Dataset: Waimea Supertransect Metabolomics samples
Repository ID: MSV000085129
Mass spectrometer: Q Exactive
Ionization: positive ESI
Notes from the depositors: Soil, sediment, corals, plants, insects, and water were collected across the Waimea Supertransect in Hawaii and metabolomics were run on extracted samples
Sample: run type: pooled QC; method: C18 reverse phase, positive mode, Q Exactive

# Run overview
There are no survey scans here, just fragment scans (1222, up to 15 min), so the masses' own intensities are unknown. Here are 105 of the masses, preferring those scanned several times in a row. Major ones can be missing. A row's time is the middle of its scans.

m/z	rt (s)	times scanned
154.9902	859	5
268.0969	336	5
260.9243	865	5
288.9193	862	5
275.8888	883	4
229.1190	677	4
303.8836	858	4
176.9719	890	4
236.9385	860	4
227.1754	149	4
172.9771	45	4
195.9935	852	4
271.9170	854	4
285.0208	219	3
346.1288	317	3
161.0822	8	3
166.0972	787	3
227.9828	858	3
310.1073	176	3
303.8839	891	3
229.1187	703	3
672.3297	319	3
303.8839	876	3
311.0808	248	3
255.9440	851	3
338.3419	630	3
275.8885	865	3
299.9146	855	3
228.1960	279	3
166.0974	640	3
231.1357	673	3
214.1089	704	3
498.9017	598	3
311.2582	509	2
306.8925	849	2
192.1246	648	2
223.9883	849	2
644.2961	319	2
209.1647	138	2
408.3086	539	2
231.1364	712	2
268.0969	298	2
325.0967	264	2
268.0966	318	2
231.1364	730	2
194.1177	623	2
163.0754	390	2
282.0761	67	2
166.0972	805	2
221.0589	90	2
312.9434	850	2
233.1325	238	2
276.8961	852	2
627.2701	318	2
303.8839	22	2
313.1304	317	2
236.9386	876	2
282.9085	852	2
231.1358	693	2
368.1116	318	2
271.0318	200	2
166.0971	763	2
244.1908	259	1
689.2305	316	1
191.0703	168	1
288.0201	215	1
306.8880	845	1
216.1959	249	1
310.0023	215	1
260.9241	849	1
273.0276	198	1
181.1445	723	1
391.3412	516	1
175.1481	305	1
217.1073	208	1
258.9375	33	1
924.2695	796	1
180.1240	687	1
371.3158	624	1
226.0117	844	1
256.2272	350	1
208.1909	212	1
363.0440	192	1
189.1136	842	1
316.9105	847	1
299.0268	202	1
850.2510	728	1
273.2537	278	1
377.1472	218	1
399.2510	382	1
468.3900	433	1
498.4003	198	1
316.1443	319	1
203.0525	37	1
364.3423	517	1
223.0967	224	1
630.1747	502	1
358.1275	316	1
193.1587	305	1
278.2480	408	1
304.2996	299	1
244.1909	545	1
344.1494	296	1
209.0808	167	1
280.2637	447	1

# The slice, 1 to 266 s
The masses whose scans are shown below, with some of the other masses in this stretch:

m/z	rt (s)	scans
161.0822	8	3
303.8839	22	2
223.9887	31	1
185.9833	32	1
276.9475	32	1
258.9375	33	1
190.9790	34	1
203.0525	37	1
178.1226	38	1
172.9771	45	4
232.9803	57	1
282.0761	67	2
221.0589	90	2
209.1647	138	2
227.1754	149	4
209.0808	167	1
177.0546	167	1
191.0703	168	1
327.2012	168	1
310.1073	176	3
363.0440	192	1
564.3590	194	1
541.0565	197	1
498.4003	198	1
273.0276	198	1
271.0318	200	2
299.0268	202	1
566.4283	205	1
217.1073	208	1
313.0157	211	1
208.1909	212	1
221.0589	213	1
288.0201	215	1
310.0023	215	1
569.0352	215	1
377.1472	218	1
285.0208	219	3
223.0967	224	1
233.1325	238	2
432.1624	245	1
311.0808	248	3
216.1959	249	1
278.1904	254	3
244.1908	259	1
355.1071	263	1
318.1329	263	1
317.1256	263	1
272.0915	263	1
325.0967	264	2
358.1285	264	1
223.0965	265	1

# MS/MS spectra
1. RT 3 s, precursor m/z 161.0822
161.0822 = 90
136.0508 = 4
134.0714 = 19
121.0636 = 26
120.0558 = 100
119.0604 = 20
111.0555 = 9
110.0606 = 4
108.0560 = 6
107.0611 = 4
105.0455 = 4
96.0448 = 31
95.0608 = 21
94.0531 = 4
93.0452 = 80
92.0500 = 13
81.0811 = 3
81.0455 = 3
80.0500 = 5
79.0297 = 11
Assigned ions: 120.0558 C6H6N3+, 119.0604 C7H7N2+, 95.0608 C5H7N2+, 93.0452 C5H5N2+. Ion formula C8H9N4+; adduct and structure open.

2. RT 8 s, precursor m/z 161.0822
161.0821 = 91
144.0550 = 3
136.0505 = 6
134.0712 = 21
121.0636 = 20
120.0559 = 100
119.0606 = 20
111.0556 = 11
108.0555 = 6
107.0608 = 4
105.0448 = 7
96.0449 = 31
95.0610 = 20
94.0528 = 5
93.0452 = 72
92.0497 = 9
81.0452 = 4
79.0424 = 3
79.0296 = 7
Assigned product ions: 134.0712 C7H8N3+, 120.0559 C6H6N3+, 95.0610 C5H7N2+, 93.0452 C5H5N2+. Ion formula C8H9N4+; adduct and structure open.

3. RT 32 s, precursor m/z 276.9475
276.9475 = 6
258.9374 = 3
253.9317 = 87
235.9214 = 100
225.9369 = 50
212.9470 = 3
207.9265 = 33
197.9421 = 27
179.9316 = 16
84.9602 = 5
Likely inorganic or metal-containing ion.

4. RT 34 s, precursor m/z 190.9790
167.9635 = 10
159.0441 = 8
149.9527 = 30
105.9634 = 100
Likely inorganic or metal-containing ion.

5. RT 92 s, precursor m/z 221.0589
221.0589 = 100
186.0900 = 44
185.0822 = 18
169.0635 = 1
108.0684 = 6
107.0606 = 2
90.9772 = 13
Mass differences fit HCl to 185.0822. Likely formula C10H9ClN4 ([M+H]+, ion C10H10ClN4+).
Chance of each structure for C10H9ClN4 [M+H]+:
  4-N-(6-chloropyridazin-3-yl)benzene-1,4-diamine, Nc1ccc(Nc2ccc(Cl)nn2)cc1 7%
  Nc1ccc(Nc2nccc(Cl)n2)cc1 (in silico) 6%
  4-N-(5-chloropyrimidin-2-yl)benzene-1,4-diamine, Nc1ccc(Nc2ncc(Cl)cn2)cc1 6%
  something else 81%

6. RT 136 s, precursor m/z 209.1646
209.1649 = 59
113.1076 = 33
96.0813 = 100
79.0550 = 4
Best ion formula, uncertain: C12H21N2O+.

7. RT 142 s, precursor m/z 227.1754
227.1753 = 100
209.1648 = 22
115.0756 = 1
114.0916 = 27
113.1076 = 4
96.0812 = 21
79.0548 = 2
Fragments: 209.1648 C12H21N2O+, 114.0916 C6H12NO+, 96.0812 C6H10N+. Ion formula C12H23N2O2+; adduct and structure open.

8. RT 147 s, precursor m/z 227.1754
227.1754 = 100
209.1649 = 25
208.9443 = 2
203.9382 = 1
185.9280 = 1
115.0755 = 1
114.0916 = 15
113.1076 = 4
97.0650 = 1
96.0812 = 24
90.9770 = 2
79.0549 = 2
Ion formula C12H23N2O2+; adduct and structure open.

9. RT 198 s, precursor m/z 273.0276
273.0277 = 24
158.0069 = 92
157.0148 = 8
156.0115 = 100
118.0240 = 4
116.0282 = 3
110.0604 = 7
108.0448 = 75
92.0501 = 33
By mass alone: 110.0604 C6H8NO+, 108.0448 C6H6NO+, 92.0501 C6H6N+. No formula scored well. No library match.

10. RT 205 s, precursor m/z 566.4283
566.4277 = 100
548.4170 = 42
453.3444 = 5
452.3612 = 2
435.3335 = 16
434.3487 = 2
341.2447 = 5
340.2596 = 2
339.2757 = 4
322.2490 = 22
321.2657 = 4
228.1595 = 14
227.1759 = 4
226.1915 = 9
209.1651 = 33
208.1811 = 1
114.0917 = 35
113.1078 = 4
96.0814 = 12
Assigned product ions: 548.4170 C30H54N5O4+, 114.0917 C6H12NO+. Tentatively O=C1CCCCCNC(=O)CCCCCNC(=O)CCCCCNC(=O)CCCCCNC(=O)CCCCCN1 (C30H55N5O5, [M+H]+).
Chance of each structure for C30H55N5O5 [M+H]+:
  O=C1CCCCCNC(=O)CCCCCNC(=O)CCCCCNC(=O)CCCCCNC(=O)CCCCCN1 58%
  something else 42%

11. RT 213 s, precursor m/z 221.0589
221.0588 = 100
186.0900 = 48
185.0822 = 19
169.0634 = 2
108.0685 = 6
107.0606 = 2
Fragments: 185.0822 C10H9N4+, 107.0606 C6H7N2+. Likely formula C10H9ClN4 ([M+H]+, ion C10H10ClN4+).
Chance of each structure for C10H9ClN4 [M+H]+:
  4-N-(6-chloropyridazin-3-yl)benzene-1,4-diamine, Nc1ccc(Nc2ccc(Cl)nn2)cc1 22%
  4-N-(5-chloropyrimidin-2-yl)benzene-1,4-diamine, Nc1ccc(Nc2ncc(Cl)cn2)cc1 4%
  Nc1ccc(Nc2nccc(Cl)n2)cc1 (in silico) 3%
  something else 71%

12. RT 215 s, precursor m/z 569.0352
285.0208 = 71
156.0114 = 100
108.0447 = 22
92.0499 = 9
Assigned product ions: 108.0447 C6H6NO+, 92.0499 C6H6N+. Ion formula C20H19Cl2N8O4S2+; adduct and structure open. Class: Benzene and substituted derivatives.

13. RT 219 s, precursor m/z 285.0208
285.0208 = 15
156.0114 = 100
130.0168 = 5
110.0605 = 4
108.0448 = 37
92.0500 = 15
Fragment formulas: 156.0114 C6H6NO2S+, 130.0168 C4H5ClN3+, 108.0448 C6H6NO+, 92.0500 C6H6N+. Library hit: Sulfachloropyridazine; C10H9ClN4O2S; [M+H]+; Nc1ccc(S(=O)(=O)Nc2ccc(Cl)nn2)cc1. (Benzene and substituted derivatives)

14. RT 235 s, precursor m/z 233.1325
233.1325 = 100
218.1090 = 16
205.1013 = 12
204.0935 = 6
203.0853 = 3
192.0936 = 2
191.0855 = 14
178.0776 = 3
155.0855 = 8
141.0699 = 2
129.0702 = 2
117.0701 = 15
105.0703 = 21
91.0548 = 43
Assigned product ions: 117.0701 C9H9+, 105.0703 C8H9+, 91.0548 C7H7+. Ion formula C18H17+; adduct and structure open.

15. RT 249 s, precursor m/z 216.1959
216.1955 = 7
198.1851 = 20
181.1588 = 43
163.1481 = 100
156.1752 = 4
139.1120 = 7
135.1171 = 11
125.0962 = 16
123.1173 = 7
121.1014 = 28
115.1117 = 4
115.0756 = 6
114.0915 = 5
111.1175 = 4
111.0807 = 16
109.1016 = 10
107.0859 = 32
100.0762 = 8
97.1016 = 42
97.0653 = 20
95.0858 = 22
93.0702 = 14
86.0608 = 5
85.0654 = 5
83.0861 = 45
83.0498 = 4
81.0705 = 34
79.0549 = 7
Fragment formulas: 181.1588 C12H21O+, 163.1481 C12H19+, 97.1016 C7H13+, 83.0861 C6H11+. Ion formula C12H26NO2+; adduct and structure open.

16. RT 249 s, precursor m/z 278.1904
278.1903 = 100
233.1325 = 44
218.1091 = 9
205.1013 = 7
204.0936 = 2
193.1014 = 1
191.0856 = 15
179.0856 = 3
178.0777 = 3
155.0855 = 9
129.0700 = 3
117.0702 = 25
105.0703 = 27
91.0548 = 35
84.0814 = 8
Fragment formulas: 233.1325 C18H17+, 91.0548 C7H7+. [M+H]+ of Amitriptyline (C20H23N); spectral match. CN(C)CCC=C1c2ccccc2CCc2ccccc21

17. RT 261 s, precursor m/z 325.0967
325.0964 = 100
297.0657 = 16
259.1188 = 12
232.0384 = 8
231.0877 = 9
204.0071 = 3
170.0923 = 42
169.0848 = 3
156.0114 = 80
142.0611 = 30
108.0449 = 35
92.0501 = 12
Fragments: 170.0923 C7H12N3O2+, 156.0114 C6H6NO2S+, 108.0449 C6H6NO+. Likely formula C13H16N4O4S ([M+H]+, ion C13H17N4O4S+). Class: Benzene and substituted derivatives.
Chance of each structure for C13H16N4O4S [M+H]+:
  CCOc1nc(NS(=O)(=O)c2ccc(N)cc2)cc(OC)n1 (in silico) 9%
  CCOc1cc(NS(=O)(=O)c2ccc(N)cc2)nc(OC)n1 (in silico) 5%
  CCOc1cc(OC)nc(NS(=O)(=O)c2ccc(N)cc2)n1 (in silico) 3%
  something else 83%

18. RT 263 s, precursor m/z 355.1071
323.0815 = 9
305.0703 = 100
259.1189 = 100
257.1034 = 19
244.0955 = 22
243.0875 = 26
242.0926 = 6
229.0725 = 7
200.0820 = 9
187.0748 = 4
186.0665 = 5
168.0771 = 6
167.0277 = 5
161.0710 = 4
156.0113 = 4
Assigned ions: 323.0815 C13H15N4O4S+, 305.0703 C13H13N4O3S+, 259.1189 C13H15N4O2+, 257.1034 C13H13N4O2+, 243.0875 C12H11N4O2+, 200.0820 C11H10N3O+. Likely formula C14H18N4O5S ([M+H]+, ion C14H19N4O5S+).

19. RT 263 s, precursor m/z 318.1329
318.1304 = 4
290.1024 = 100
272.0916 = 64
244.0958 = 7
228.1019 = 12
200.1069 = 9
Mass differences fit C2H4 to 290.1024, C2H6O to 272.0916. Peaks explained: 290.1024 C15H16NO5+, 272.0916 C15H14NO4+, 228.1019 C14H14NO2+, 200.1069 C13H14NO+. Likely formula C17H19NO5 ([M+H]+, ion C17H20NO5+).

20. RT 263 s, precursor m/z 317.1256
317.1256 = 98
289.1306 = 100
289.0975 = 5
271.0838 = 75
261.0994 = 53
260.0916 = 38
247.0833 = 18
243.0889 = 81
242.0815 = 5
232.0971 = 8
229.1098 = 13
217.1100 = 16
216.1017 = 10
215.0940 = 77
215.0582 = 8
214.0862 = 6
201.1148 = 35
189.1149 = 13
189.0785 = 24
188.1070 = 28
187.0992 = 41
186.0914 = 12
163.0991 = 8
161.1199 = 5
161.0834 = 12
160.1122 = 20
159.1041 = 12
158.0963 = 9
Mass differences fit CO to 289.1306, C2H6O to 271.0838. By mass alone: 160.1122 C11H14N+. No formula scored well. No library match.

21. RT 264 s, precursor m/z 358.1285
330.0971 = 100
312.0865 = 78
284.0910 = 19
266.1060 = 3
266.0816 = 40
Mass differences fit C2H4 to 330.0971, C2H6O to 312.0865. Fragment formulas: 330.0971 C17H16NO6+, 312.0865 C17H14NO5+, 266.0816 C16H12NO3+. Likely formula C19H19NO6 ([M+H]+, ion C19H20NO6+).
Chance of each structure for C19H19NO6 [M+H]+:
  CCOC(=O)c1cn2c(cc1=O)-c1cc3c(cc1CC2)OCC(O)CO3 10%
  something else 90%

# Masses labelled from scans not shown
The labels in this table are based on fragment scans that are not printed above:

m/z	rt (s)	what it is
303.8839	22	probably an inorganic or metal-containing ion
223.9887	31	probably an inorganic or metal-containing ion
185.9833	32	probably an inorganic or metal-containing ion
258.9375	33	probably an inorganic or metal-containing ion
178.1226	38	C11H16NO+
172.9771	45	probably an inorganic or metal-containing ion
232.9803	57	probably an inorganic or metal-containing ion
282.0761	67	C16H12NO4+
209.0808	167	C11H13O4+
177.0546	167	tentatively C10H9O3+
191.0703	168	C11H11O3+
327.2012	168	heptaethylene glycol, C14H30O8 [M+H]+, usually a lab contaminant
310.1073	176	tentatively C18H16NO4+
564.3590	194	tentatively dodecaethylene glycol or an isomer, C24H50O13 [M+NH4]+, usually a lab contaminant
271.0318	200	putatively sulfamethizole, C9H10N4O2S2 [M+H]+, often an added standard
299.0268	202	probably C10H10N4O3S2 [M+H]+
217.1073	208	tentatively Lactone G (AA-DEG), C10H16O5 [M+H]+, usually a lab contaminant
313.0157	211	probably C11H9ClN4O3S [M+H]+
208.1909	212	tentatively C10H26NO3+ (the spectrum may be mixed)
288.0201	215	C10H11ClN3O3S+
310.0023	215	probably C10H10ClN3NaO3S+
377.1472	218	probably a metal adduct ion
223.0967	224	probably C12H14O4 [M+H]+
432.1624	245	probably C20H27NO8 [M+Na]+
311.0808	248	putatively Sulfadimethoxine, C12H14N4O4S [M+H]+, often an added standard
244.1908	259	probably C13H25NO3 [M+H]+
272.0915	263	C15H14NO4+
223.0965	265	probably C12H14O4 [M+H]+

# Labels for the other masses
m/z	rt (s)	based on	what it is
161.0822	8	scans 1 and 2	C8H9N4+
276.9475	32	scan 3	probably an inorganic or metal-containing ion
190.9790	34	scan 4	probably an inorganic or metal-containing ion
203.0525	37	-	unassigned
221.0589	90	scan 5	probably C10H9ClN4 [M+H]+
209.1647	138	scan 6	tentatively C12H21N2O+
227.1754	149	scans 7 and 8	C12H23N2O2+
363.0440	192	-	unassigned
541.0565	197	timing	probably [2M+H]+ of the molecule that gives 271.0318 (putatively sulfamethizole), often an added standard
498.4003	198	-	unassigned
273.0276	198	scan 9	unassigned
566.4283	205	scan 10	tentatively O=C1CCCCCNC(=O)CCCCCNC(=O)CCCCCNC(=O)CCCCCNC(=O)CCCCCN1, C30H55N5O5 [M+H]+, usually a lab contaminant
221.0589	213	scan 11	probably C10H9ClN4 [M+H]+
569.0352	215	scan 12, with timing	probably [2M+H]+ of the molecule that gives 285.0208 (putatively Sulfachloropyridazine), often an added standard
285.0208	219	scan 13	putatively Sulfachloropyridazine, C10H9ClN4O2S [M+H]+, often an added standard
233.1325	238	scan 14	C18H17+
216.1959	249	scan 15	C12H26NO2+
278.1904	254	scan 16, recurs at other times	putatively Amitriptyline, C20H23N [M+H]+ (perhaps background, or a peak's tail)
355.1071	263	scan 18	probably C14H18N4O5S [M+H]+
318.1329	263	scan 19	probably C17H19NO5 [M+H]+
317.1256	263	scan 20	unassigned
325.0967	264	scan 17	probably C13H16N4O4S [M+H]+
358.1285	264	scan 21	probably C19H19NO6 [M+H]+

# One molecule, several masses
- At 200 s, 2 masses probably come from one molecule, putatively sulfamethizole (C9H10N4O2S2), often an added standard: 271.0318 [M+H]+ and 541.0565 [2M+H]+.
- At 219 s, 2 masses probably come from one molecule, putatively Sulfachloropyridazine (C10H9ClN4O2S), often an added standard: 285.0208 [M+H]+ and 569.0352 [2M+H]+.